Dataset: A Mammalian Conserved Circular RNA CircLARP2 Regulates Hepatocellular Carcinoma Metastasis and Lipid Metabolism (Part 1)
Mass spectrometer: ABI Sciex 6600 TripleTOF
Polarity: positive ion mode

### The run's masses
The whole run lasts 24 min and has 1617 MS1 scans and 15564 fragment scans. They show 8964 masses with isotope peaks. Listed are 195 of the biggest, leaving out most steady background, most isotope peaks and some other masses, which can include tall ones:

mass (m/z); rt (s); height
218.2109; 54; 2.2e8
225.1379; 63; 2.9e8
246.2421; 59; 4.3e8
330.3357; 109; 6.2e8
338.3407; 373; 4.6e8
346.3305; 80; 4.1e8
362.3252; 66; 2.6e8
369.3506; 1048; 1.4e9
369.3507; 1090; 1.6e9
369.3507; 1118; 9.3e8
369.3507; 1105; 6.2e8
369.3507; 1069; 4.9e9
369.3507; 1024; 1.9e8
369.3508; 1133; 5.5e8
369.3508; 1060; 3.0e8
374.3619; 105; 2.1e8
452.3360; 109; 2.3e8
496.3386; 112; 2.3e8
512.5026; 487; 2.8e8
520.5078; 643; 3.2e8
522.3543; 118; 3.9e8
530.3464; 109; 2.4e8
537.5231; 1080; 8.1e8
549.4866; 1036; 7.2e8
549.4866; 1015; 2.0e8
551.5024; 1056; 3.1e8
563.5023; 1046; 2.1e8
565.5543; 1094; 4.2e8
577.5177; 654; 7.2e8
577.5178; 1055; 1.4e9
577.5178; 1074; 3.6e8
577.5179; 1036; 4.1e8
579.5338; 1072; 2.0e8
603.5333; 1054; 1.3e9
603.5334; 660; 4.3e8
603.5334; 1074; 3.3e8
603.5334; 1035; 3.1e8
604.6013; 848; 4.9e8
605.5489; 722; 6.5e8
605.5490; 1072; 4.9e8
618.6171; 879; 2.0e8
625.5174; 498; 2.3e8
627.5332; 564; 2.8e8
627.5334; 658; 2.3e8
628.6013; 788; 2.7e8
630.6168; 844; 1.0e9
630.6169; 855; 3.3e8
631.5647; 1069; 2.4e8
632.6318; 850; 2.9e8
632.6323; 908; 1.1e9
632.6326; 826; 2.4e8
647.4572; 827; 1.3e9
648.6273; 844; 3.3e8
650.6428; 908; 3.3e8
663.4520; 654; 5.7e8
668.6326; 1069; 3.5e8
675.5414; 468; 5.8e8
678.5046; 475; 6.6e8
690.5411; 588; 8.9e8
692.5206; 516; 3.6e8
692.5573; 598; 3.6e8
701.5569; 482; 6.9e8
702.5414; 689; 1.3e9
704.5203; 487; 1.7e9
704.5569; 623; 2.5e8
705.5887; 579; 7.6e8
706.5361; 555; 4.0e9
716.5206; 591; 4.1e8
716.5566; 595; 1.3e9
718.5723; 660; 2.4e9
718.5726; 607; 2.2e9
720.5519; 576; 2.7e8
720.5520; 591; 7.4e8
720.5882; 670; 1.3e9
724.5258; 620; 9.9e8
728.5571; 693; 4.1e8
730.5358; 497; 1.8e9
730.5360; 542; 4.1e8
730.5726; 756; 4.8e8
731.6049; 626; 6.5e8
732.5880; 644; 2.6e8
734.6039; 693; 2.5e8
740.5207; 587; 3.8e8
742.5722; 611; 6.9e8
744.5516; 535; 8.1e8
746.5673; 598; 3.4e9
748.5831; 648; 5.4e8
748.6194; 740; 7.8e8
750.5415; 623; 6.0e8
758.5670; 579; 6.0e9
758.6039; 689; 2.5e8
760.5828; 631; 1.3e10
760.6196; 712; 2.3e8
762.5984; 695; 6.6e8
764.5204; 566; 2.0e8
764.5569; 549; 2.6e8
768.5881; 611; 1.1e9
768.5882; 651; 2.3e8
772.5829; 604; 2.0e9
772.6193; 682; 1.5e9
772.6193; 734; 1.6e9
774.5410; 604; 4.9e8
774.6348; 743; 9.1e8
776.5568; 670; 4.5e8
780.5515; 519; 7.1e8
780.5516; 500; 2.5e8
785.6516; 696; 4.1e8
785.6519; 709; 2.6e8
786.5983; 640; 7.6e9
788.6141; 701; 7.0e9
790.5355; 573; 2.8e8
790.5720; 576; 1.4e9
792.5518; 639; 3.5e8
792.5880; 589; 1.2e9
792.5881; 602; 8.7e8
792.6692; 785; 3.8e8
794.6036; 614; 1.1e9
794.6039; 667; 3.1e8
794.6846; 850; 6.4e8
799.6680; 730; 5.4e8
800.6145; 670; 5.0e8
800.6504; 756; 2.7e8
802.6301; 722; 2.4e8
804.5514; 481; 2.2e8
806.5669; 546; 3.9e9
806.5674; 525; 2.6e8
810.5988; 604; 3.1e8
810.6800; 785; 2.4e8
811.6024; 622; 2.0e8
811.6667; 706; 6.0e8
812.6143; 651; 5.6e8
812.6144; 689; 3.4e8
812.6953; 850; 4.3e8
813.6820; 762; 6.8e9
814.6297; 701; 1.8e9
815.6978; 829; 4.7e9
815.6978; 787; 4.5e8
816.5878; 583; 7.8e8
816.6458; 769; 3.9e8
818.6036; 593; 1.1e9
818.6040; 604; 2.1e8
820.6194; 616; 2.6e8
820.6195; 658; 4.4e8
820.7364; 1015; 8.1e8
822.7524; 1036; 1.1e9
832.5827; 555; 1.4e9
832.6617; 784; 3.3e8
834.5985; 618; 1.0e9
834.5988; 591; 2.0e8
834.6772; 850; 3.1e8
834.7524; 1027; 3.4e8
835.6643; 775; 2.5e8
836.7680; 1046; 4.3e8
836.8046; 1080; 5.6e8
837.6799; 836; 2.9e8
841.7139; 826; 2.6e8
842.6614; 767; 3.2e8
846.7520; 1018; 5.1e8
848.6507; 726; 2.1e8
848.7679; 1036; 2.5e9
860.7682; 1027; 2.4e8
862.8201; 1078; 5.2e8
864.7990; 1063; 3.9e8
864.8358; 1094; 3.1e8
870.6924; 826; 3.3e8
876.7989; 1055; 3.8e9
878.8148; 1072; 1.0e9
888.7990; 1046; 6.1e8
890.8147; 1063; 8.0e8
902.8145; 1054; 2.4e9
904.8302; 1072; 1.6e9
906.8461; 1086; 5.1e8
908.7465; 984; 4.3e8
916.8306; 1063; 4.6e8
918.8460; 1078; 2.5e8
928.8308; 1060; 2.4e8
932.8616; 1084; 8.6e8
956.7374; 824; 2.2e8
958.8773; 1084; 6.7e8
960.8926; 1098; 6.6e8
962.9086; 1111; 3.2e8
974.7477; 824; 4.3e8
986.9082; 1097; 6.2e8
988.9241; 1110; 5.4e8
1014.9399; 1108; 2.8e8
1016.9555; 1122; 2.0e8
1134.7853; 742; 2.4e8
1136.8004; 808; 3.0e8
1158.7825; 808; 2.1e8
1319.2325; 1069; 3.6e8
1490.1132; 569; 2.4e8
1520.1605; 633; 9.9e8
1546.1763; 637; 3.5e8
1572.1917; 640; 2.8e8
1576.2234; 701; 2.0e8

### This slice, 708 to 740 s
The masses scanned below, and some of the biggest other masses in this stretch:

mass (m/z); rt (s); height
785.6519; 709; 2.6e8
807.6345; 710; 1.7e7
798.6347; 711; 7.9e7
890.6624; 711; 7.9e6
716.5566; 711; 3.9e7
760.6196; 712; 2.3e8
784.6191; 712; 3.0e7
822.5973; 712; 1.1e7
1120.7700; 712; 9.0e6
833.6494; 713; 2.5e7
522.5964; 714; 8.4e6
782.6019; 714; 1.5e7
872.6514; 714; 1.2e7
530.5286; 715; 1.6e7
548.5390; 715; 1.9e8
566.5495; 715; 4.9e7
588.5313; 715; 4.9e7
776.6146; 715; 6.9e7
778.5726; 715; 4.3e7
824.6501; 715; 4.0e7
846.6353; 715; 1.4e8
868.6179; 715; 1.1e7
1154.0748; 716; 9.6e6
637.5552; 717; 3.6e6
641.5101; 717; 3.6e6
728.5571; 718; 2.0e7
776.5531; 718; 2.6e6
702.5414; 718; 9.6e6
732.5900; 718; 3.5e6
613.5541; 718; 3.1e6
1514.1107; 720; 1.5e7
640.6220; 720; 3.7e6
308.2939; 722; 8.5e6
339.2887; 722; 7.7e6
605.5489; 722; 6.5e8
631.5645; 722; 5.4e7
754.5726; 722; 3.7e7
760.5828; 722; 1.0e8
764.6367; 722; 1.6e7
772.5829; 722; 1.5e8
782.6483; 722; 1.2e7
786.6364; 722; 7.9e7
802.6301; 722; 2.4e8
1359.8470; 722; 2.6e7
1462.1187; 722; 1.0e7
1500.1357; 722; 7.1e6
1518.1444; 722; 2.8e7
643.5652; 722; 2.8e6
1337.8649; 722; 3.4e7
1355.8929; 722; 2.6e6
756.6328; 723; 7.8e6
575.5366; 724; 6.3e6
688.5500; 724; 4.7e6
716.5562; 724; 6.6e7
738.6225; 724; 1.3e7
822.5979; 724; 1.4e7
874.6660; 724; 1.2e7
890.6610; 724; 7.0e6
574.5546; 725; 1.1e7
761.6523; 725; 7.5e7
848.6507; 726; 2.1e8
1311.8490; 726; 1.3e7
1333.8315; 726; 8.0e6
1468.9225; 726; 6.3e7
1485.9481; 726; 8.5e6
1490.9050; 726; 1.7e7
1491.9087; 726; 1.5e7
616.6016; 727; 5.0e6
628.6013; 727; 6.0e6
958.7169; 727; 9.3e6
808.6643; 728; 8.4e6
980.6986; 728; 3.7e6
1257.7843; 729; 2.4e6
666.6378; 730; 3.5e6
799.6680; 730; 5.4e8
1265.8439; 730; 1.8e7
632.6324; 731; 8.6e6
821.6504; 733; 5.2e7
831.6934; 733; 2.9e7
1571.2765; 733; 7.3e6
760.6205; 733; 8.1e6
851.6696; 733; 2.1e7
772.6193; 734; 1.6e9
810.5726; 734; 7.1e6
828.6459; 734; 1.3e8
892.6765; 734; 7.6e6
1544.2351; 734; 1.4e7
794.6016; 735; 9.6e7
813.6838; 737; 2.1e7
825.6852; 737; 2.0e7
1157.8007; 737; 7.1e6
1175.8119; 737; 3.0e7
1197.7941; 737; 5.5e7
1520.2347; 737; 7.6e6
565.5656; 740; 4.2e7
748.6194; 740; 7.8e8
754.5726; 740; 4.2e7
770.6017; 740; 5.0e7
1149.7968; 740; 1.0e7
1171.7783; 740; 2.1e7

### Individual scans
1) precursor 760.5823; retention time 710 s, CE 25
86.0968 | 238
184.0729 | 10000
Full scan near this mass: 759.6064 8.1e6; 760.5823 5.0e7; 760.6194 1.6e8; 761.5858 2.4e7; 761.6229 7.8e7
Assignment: Likely formula C42H82NO8P ([M+H]+, ion C42H83NO8P+). Likely class: Glycerophospholipids.

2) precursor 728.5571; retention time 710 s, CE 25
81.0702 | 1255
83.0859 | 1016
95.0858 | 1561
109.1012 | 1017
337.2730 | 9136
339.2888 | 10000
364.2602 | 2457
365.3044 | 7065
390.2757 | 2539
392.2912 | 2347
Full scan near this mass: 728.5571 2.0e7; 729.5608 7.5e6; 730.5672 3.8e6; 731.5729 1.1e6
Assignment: Peaks explained: 365.3044 C23H41O3+, 339.2888 C21H39O3+, 337.2730 C21H37O3+. The ion is C41H79NO7P+. Likely class: Glycerophospholipids.

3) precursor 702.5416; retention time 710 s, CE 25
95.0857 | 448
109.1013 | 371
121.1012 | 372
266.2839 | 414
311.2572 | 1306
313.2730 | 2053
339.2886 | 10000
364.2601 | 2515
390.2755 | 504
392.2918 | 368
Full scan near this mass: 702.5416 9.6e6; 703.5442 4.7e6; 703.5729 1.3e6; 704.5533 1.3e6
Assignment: Assigned product ions: 339.2886 C21H39O3+, 313.2730 C19H37O3+, 95.0857 C7H11+. The ion is C39H77NO7P+. Likely class: Glycerophospholipids.

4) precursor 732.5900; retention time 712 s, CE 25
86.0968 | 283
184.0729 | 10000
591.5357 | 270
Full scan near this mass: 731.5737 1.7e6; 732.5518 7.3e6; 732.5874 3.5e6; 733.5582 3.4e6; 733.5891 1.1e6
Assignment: Likely formula C41H82NO7P ([M+H]+, ion C41H83NO7P+).

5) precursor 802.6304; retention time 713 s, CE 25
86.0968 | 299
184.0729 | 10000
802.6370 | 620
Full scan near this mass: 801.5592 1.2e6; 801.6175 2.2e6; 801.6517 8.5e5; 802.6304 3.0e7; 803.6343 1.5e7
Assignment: Lipid PC 37:1 (C45H88NO8P, [M+H]+); chains and positions are not fixed.

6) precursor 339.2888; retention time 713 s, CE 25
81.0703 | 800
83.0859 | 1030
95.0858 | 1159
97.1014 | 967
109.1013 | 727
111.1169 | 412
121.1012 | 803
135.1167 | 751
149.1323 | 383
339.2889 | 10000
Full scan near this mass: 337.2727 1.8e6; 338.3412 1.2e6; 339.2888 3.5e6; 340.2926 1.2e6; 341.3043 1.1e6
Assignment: Peaks explained: 121.1012 C9H13+, 97.1014 C7H13+, 95.0858 C7H11+, 83.0859 C6H11+. The ion is C21H39O3+. Likely class: Glycerolipids.

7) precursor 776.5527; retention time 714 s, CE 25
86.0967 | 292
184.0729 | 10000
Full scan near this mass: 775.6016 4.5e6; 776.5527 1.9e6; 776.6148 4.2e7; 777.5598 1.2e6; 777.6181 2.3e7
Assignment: Ion formula probably C43H80NNaO7P+. Likely class: Glycerophospholipids. This ion alone may not settle the call. The spectrum may be mixed.

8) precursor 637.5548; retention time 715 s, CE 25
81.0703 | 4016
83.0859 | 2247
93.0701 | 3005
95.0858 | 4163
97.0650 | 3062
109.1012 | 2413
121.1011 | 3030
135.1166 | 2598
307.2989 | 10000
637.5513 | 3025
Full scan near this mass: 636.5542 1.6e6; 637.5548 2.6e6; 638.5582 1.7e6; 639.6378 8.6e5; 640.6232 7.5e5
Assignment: Ion formula probably C43H73O3+.

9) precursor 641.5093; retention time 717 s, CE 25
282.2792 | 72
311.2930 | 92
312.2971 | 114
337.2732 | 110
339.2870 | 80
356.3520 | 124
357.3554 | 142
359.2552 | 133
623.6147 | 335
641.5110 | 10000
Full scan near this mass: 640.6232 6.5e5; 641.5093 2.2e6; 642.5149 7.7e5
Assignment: The ion is C39H70NaO5+. This ion alone may not settle the call.

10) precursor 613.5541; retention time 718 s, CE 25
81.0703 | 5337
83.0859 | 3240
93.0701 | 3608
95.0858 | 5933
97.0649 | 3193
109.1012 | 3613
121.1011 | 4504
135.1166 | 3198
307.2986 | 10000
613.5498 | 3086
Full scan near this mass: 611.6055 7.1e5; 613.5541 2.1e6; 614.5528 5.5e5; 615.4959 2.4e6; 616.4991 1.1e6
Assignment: The ion is C41H73O3+. This ion alone may not settle the call.

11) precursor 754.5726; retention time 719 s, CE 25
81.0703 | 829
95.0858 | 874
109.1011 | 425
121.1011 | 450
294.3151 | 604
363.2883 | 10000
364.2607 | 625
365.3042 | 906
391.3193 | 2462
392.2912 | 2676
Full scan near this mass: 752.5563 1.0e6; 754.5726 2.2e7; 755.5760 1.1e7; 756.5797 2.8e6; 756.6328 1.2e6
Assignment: Peaks explained: 365.3042 C23H41O3+, 364.2607 C18H39NO4P+, 294.3151 C20H40N+, 121.1011 C9H13+, 95.0858 C7H11+, 81.0703 C6H9+. The ion is C43H81NO7P+.

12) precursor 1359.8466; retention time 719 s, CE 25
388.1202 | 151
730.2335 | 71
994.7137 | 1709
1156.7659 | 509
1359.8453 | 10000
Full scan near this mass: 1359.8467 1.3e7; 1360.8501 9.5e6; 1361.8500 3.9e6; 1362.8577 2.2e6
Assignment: Likely formula C68H124N2O23 ([M+Na]+, ion C68H124N2NaO23+).

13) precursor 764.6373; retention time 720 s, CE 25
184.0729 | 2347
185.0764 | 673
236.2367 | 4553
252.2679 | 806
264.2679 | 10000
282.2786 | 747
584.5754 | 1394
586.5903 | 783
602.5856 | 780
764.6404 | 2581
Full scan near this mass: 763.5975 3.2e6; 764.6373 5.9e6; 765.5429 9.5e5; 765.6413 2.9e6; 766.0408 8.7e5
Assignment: Fragment formulas: 264.2679 C18H34N+, 236.2367 C16H30N+. Likely the lipid HexCer 40:2;O2 (C46H87NO8, [M+H-H2O]+).

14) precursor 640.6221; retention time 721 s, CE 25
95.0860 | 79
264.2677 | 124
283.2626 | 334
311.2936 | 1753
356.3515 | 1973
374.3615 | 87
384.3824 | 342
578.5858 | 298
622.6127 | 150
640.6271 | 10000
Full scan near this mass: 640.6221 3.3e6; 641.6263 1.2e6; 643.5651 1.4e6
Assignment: Ion formula probably C40H82NO4+.

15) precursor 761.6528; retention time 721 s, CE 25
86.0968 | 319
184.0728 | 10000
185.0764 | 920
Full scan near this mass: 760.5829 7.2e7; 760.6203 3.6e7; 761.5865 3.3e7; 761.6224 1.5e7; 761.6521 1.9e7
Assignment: Likely formula C43H89N2O6P ([M+H]+, ion C43H90N2O6P+). The spectrum may be mixed.

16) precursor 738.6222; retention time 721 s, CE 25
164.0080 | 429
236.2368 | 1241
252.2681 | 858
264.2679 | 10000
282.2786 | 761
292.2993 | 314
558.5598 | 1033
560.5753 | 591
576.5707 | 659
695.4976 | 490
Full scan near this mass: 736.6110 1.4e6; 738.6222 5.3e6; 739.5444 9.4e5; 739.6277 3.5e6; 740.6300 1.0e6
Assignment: Peaks explained: 576.5707 C38H74NO2+, 558.5598 C38H72NO+, 282.2786 C18H36NO+, 264.2679 C18H34N+, 252.2681 C17H34N+, 236.2368 C16H30N+. Likely the lipid HexCer 38:1;O2 (C44H85NO8, [M+H-H2O]+).

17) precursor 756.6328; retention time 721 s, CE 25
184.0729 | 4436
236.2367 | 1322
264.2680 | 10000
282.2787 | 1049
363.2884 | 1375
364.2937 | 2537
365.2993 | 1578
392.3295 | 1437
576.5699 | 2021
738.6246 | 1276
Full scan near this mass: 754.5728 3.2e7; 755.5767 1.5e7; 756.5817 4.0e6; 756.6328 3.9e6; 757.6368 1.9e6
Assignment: Comes out with scan 16, and the two masses fit one molecule, C44H85NO8, as [M+H-H2O]+ there and [M+H]+ here. Going by this scan only: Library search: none. No confident formula. The spectrum may be mixed.

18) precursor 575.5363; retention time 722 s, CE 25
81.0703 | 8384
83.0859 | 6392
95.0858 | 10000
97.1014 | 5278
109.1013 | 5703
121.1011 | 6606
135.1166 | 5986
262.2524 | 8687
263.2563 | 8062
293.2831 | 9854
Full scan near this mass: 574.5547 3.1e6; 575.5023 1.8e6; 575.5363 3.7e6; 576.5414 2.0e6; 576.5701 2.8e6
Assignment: Assigned product ions: 135.1166 C10H15+, 121.1011 C9H13+, 109.1013 C8H13+, 95.0858 C7H11+, 83.0859 C6H11+, 81.0703 C6H9+. Ion formula probably C38H71O3+. The spectrum may be mixed.

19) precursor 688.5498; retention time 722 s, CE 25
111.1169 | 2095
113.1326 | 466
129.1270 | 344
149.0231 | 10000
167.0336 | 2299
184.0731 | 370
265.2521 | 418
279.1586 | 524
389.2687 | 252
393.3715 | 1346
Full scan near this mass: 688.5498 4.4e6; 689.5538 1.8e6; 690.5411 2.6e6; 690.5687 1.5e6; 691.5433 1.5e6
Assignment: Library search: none. No confident formula. Small ions: 149.0231 C8H5O3+, 111.1169 C8H15+.

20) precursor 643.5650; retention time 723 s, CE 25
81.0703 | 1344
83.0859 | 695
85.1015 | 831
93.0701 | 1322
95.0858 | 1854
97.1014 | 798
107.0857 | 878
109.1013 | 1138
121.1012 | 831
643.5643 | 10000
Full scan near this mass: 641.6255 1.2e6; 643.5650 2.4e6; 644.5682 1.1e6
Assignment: Fragment formulas: 95.0858 C7H11+, 81.0703 C6H9+. The ion is C42H75O4+. Likely class: Glycerolipids.

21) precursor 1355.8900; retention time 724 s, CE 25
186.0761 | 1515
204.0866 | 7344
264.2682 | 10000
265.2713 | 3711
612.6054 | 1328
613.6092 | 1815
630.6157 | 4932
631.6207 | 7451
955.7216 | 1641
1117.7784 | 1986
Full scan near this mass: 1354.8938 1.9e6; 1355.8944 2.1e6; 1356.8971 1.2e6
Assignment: Tentatively GA1 d18:1/24:1, CCCCCCCCC=CCCCCCCCCCCCCCC(=O)NC(COC1OC(CO)C(OC2OC(CO)C(OC3OC(CO)C(O)C(OC4OC(CO)C(O)C(O)C4O)C3NC(C)=O)C(O)C2O)C(O)C1O)C(O)C=CCCCCCCCCCCCCC or a related isomer (C68H124N2O23, [M+NH4]+). Likely class: Sphingolipids. The selected precursor is its M+1 isotope peak.

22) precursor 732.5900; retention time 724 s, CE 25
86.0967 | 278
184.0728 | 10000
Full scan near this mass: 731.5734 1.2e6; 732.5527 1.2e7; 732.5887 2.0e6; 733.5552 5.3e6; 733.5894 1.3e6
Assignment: Likely formula C41H82NO7P ([M+H]+, ion C41H83NO7P+). Likely class: Glycerophospholipids.

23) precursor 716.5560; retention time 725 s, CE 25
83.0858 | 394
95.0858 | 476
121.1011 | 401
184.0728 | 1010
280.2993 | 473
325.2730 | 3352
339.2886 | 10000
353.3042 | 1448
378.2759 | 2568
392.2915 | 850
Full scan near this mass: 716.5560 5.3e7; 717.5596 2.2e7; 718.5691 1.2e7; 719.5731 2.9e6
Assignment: Fragment formulas: 392.2915 C20H43NO4P+, 378.2759 C19H41NO4P+, 353.3042 C22H41O3+, 339.2886 C21H39O3+, 325.2730 C20H37O3+, 184.0728 C5H15NO4P+. Likely formula C40H78NO7P ([M+H]+, ion C40H79NO7P+). Likely class: Glycerophospholipids.

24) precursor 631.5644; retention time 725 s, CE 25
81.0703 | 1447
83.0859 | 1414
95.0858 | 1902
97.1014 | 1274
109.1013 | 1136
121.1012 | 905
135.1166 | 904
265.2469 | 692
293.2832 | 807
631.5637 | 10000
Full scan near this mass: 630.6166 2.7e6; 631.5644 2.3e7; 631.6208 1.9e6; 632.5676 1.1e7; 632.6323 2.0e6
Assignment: Assigned product ions: 95.0858 C7H11+, 83.0859 C6H11+, 81.0703 C6H9+. The ion is C41H75O4+. Likely class: Glycerolipids.

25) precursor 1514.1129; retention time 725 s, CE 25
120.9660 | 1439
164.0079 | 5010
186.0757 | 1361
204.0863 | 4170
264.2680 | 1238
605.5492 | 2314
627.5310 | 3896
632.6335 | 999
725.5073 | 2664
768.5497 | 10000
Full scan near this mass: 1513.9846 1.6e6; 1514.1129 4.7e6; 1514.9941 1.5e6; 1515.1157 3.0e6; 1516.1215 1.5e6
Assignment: Ion formula probably C82H160N2NaO16P2+. This ion alone may not settle the call. Some main peaks are unassigned, so the spectrum may be mixed.

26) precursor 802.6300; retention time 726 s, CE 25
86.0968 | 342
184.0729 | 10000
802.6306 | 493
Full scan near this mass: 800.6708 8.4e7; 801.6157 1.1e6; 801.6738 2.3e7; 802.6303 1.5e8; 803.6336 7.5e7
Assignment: Lipid PC 37:1 (C45H88NO8P, [M+H]+); chains and positions are not fixed.

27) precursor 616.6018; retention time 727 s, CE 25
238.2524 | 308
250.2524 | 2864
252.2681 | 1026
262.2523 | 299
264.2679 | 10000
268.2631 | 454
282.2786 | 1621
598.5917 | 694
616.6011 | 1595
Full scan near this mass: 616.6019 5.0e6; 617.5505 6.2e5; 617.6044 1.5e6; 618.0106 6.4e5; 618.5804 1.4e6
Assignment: Assigned ions: 282.2786 C18H36NO+, 264.2679 C18H34N+, 252.2681 C17H34N+, 250.2524 C17H32N+. The ion is C41H78NO2+. Likely class: Sphingolipids.

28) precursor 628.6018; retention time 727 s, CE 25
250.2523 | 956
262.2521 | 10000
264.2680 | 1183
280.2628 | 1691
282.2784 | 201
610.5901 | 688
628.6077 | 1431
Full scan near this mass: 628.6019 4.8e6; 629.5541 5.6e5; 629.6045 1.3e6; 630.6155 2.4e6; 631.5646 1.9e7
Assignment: Fragment formulas: 280.2628 C18H34NO+, 264.2680 C18H34N+, 250.2523 C17H32N+. The ion is C42H78NO2+.

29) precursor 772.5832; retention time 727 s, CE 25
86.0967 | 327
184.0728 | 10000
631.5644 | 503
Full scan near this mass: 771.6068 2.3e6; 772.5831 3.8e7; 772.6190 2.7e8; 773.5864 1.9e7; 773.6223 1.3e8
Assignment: The ion is C43H83NO8P+.

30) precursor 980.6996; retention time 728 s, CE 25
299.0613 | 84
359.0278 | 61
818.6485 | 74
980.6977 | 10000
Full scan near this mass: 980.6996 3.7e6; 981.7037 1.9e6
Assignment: Lipid Hex2Cer 41:2;O2 (C53H99NO13, [M+Na]+); chains and positions are not fixed. This ion alone may not settle the call.

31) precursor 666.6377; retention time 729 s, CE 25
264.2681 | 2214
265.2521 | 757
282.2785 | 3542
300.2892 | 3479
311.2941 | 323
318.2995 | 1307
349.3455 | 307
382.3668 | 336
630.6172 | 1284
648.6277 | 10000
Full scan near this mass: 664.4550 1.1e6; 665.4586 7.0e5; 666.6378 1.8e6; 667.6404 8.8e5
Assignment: Assigned product ions: 648.6277 C42H82NO3+, 282.2785 C18H36NO+. The ion is C42H84NO4+.

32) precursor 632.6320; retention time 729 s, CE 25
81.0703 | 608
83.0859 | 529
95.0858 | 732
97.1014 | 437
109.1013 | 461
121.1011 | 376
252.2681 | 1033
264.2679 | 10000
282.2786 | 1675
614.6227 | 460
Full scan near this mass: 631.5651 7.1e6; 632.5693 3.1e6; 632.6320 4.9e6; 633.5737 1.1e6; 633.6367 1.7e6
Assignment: Assigned product ions: 282.2786 C18H36NO+, 264.2679 C18H34N+, 252.2681 C17H34N+, 95.0858 C7H11+. The ion is C42H82NO2+. Likely class: Sphingolipids.

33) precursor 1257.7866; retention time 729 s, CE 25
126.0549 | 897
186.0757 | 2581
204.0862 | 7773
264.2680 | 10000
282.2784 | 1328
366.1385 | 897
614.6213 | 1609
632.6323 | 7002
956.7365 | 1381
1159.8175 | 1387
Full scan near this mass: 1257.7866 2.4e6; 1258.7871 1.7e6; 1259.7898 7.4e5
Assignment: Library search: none. No confident formula. Small ions: 126.0549 C6H8NO2+.

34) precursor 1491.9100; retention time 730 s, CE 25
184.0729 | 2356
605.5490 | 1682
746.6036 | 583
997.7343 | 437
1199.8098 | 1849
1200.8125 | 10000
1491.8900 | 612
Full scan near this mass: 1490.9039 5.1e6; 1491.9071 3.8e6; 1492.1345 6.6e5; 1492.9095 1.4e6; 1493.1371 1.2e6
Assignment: Tentatively CCCCCCCCCCCCCC=CC(O)C(COC1OC(CO)C(OC2OC(CO)C(OC3OC(COC4(C(=O)O)CC(O)C(NC(C)=O)C(C(O)C(O)CO)O4)C(O)C(O)C3NC(C)=O)C(O)C2O)C(O)C1O)NC(=O)CCCCCCCCCCCCCCCCCCCCCCC or a related isomer (C73H133N3O26, [M+Na]+). The selected precursor is its M+1 isotope peak.

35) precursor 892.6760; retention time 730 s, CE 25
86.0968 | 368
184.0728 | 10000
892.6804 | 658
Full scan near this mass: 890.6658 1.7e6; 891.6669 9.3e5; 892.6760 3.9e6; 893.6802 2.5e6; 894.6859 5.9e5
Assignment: Lipid PC 44:5 (C52H94NO8P, [M+H]+); chains and positions are not fixed.

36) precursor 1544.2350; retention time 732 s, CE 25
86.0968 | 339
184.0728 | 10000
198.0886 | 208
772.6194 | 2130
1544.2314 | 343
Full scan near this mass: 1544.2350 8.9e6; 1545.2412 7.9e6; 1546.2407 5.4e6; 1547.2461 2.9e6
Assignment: Likely the lipid PC O-36:2 (C44H86NO7P, [2M+H]+). This ion alone may not settle the call.

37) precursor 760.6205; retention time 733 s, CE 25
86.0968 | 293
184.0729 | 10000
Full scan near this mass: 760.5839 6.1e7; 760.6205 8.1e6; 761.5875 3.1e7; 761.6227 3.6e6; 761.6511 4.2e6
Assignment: Lipid PC O-35:1 (C43H86NO7P, [M+H]+); chains and positions are not fixed.

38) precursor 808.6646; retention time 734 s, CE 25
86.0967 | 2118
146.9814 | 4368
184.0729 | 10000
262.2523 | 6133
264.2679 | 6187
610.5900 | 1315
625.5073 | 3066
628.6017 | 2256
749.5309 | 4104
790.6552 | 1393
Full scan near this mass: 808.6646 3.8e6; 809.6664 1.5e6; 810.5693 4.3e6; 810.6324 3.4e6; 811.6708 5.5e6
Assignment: Assigned product ions: 790.6552 C48H88NO7+, 628.6017 C42H78NO2+, 264.2679 C18H34N+, 262.2523 C18H32N+. [M+H]+ of HexCer 42:3;O2, C48H89NO8 (rule-based lipid annotation).

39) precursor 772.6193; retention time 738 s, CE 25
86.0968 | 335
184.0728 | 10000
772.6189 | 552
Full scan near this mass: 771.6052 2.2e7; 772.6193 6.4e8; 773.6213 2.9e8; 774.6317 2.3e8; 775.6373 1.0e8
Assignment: Elutes with scan 36, and together they fit one molecule, C44H86NO7P, as [2M+H]+ there and [M+H]+ here. Lipid PC O-36:2 (C44H86NO7P, [M+H]+); chains and positions are not fixed.

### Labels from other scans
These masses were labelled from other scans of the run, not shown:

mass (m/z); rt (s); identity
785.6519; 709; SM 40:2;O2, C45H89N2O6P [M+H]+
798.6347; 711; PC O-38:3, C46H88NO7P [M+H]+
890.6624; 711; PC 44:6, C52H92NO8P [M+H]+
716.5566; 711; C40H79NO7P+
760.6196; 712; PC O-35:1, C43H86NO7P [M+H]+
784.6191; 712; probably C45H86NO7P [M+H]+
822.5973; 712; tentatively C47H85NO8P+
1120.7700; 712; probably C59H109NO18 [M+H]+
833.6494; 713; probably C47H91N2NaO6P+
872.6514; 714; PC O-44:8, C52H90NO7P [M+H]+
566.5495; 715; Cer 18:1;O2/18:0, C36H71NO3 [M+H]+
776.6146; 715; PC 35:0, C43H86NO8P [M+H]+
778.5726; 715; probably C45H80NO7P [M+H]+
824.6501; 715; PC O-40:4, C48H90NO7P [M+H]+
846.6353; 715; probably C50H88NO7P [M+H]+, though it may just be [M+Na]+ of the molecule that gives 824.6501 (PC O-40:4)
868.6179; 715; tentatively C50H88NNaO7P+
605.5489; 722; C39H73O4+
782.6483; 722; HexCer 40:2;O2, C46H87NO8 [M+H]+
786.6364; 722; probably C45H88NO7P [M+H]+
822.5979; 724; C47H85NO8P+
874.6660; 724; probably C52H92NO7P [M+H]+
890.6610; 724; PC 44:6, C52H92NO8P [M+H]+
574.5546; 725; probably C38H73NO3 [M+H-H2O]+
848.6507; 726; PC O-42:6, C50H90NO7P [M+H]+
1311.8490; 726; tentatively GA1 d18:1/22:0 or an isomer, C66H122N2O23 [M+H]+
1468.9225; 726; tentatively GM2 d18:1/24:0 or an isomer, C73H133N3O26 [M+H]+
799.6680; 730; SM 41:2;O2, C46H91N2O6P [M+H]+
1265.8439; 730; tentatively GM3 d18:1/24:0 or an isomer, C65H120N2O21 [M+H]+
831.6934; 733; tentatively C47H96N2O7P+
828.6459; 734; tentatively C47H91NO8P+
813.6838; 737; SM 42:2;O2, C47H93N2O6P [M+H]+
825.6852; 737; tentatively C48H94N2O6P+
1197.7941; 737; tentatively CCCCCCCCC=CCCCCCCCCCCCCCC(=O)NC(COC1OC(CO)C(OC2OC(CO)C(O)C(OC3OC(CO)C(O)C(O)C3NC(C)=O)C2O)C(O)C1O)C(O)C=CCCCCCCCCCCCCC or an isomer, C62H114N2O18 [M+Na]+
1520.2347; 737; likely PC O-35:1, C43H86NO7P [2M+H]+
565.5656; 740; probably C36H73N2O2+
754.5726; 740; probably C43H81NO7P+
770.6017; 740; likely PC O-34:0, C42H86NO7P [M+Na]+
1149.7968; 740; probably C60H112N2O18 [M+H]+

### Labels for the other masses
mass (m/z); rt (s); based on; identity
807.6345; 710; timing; probably [M+Na]+ of the molecule that gives 785.6519 (SM 40:2;O2)
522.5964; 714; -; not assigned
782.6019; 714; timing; probably [M+Na]+ of the molecule that gives 760.6196 (PC O-35:1)
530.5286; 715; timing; probably [M+H-2H2O]+ of the molecule that gives 566.5495 (Cer 18:1;O2/18:0)
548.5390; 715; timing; probably [M+H-H2O]+ of the molecule that gives 566.5495 (Cer 18:1;O2/18:0)
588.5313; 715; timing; probably [M+Na]+ of the molecule that gives 566.5495 (Cer 18:1;O2/18:0)
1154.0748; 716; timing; probably [2M+Na]+ of the molecule that gives 566.5495 (Cer 18:1;O2/18:0)
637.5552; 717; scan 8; tentatively C43H73O3+
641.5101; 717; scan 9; probably C39H70NaO5+
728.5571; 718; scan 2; C41H79NO7P+
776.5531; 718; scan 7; tentatively C43H80NNaO7P+ (the spectrum may be mixed)
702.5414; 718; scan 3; C39H77NO7P+
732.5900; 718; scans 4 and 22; probably C41H82NO7P [M+H]+
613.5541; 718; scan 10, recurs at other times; probably C41H73O3+ (perhaps background, or a peak's tail)
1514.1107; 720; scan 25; tentatively C82H160N2NaO16P2+ (the spectrum may be mixed)
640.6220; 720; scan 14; tentatively C40H82NO4+
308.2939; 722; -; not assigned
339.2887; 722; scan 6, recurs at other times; C21H39O3+ (perhaps background, or a peak's tail)
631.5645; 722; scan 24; C41H75O4+
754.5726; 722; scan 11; probably C43H81NO7P+
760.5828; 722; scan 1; probably C42H82NO8P [M+H]+
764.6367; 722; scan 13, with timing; probably [M+H-H2O]+ of the molecule that gives 782.6483 (HexCer 40:2;O2)
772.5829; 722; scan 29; C43H83NO8P+
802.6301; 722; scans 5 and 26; PC 37:1, C45H88NO8P [M+H]+
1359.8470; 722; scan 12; probably C68H124N2O23 [M+Na]+
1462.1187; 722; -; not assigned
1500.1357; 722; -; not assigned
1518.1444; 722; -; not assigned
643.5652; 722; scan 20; C42H75O4+
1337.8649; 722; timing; probably [M+H]+ of the molecule that gives 1359.8470 (C68H124N2O23)
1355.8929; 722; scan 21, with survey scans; probably an isotope peak of 1354.8911
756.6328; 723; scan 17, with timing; probably [M+H]+ of the molecule that gives 738.6225 (likely HexCer 38:1;O2)
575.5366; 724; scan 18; tentatively C38H71O3+ (the spectrum may be mixed)
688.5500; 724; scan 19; not assigned
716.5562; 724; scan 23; probably C40H78NO7P [M+H]+
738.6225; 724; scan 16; likely HexCer 38:1;O2, C44H85NO8 [M+H-H2O]+
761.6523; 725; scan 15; probably C43H89N2O6P [M+H]+ (the spectrum may be mixed)
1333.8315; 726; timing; probably [M+Na]+ of the molecule that gives 1311.8490 (tentatively GA1 d18:1/22:0 or an isomer)
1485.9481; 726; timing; probably [M+NH4]+ of the molecule that gives 1468.9225 (tentatively GM2 d18:1/24:0 or an isomer)
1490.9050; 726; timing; probably [M+Na]+ of the molecule that gives 1468.9225 (tentatively GM2 d18:1/24:0 or an isomer)
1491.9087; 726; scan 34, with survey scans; probably an isotope peak of 1490.9050
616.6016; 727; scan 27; C41H78NO2+
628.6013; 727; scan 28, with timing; C42H78NO2+, probably an in-source fragment of the molecule that gives 808.6643 (HexCer 42:3;O2)
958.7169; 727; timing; probably [M+H]+ of the molecule that gives 980.6986 (likely Hex2Cer 41:2;O2)
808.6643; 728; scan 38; HexCer 42:3;O2, C48H89NO8 [M+H]+
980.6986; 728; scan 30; likely Hex2Cer 41:2;O2, C53H99NO13 [M+Na]+
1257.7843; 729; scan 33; not assigned
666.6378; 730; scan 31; C42H84NO4+
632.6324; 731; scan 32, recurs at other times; C42H82NO2+ (perhaps background, or a peak's tail)
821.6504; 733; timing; probably [M+Na]+ of the molecule that gives 799.6680 (SM 41:2;O2)
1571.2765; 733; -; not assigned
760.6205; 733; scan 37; PC O-35:1, C43H86NO7P [M+H]+
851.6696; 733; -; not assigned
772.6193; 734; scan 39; PC O-36:2, C44H86NO7P [M+H]+
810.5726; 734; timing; probably [M+K]+ of the molecule that gives 772.6193 (PC O-36:2)
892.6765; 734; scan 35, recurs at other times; PC 44:5, C52H94NO8P [M+H]+ (perhaps background, or a peak's tail)
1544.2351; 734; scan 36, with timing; probably [2M+H]+ of the molecule that gives 772.6193 (PC O-36:2)
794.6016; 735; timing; probably [M+Na]+ of the molecule that gives 772.6193 (PC O-36:2)
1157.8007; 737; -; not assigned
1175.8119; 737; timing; probably [M+H]+ of the molecule that gives 1197.7941 (C62H114N2O18)
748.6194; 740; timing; probably [M+H]+ of the molecule that gives 770.6017 (likely PC O-34:0)
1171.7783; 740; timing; probably [M+Na]+ of the molecule that gives 1149.7968 (C60H112N2O18)

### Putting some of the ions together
- At 709 s, 2 masses probably come from one molecule, SM 40:2;O2 (C45H89N2O6P): 785.6519 [M+H]+ and 807.6345 [M+Na]+.
- At 712 s, 2 masses probably come from one molecule, PC O-35:1 (C43H86NO7P): 760.6196 [M+H]+ and 782.6019 [M+Na]+.
- At 715 s, 5 masses probably come from one molecule, Cer 18:1;O2/18:0 (C36H71NO3): 566.5495 [M+H]+, 588.5313 [M+Na]+, 548.5390 [M+H-H2O]+, 530.5286 [M+H-2H2O]+ and 1154.0748 [2M+Na]+.
- At 722 s, 2 masses probably come from one molecule, HexCer 40:2;O2 (C46H87NO8): 782.6483 [M+H]+ and 764.6367 [M+H-H2O]+.
- At 722 s, 2 masses probably come from one molecule, C68H124N2O23: 1359.8470 [M+Na]+ and 1337.8649 [M+H]+.
- At 724 s, 2 masses probably come from one molecule, likely HexCer 38:1;O2 (C44H85NO8): 738.6225 [M+H-H2O]+ and 756.6328 [M+H]+.
- At 726 s, 3 masses probably come from one molecule, tentatively GM2 d18:1/24:0 or an isomer (C73H133N3O26): 1468.9225 [M+H]+, 1490.9050 [M+Na]+ and 1485.9481 [M+NH4]+.
- At 726 s, 2 masses probably come from one molecule, tentatively GA1 d18:1/22:0 or an isomer (C66H122N2O23): 1311.8490 [M+H]+ and 1333.8315 [M+Na]+.
- At 728 s, 2 masses probably come from one molecule, HexCer 42:3;O2 (C48H89NO8): 808.6643 [M+H]+ and 628.6013 fragment.
- At 728 s, 2 masses probably come from one molecule, likely Hex2Cer 41:2;O2 (C53H99NO13): 980.6986 [M+Na]+ and 958.7169 [M+H]+.
- At 730 s, 2 masses probably come from one molecule, SM 41:2;O2 (C46H91N2O6P): 799.6680 [M+H]+ and 821.6504 [M+Na]+.
- At 734 s, 4 masses probably come from one molecule, PC O-36:2 (C44H86NO7P): 772.6193 [M+H]+, 794.6016 [M+Na]+, 810.5726 [M+K]+ and 1544.2351 [2M+H]+.
- At 737 s, 2 masses probably come from one molecule, tentatively CCCCCCCCC=CCCCCCCCCCCCCCC(=O)NC(COC1OC(CO)C(OC2OC(CO)C(O)C(OC3OC(CO)C(O)C(O)C3NC(C)=O)C2O)C(O)C1O)C(O)C=CCCCCCCCCCCCCC or an isomer (C62H114N2O18): 1197.7941 [M+Na]+ and 1175.8119 [M+H]+.
- At 740 s, 2 masses probably come from one molecule, likely PC O-34:0 (C42H86NO7P): 770.6017 [M+Na]+ and 748.6194 [M+H]+.
- At 740 s, 2 masses probably come from one molecule, C60H112N2O18: 1149.7968 [M+H]+ and 1171.7783 [M+Na]+.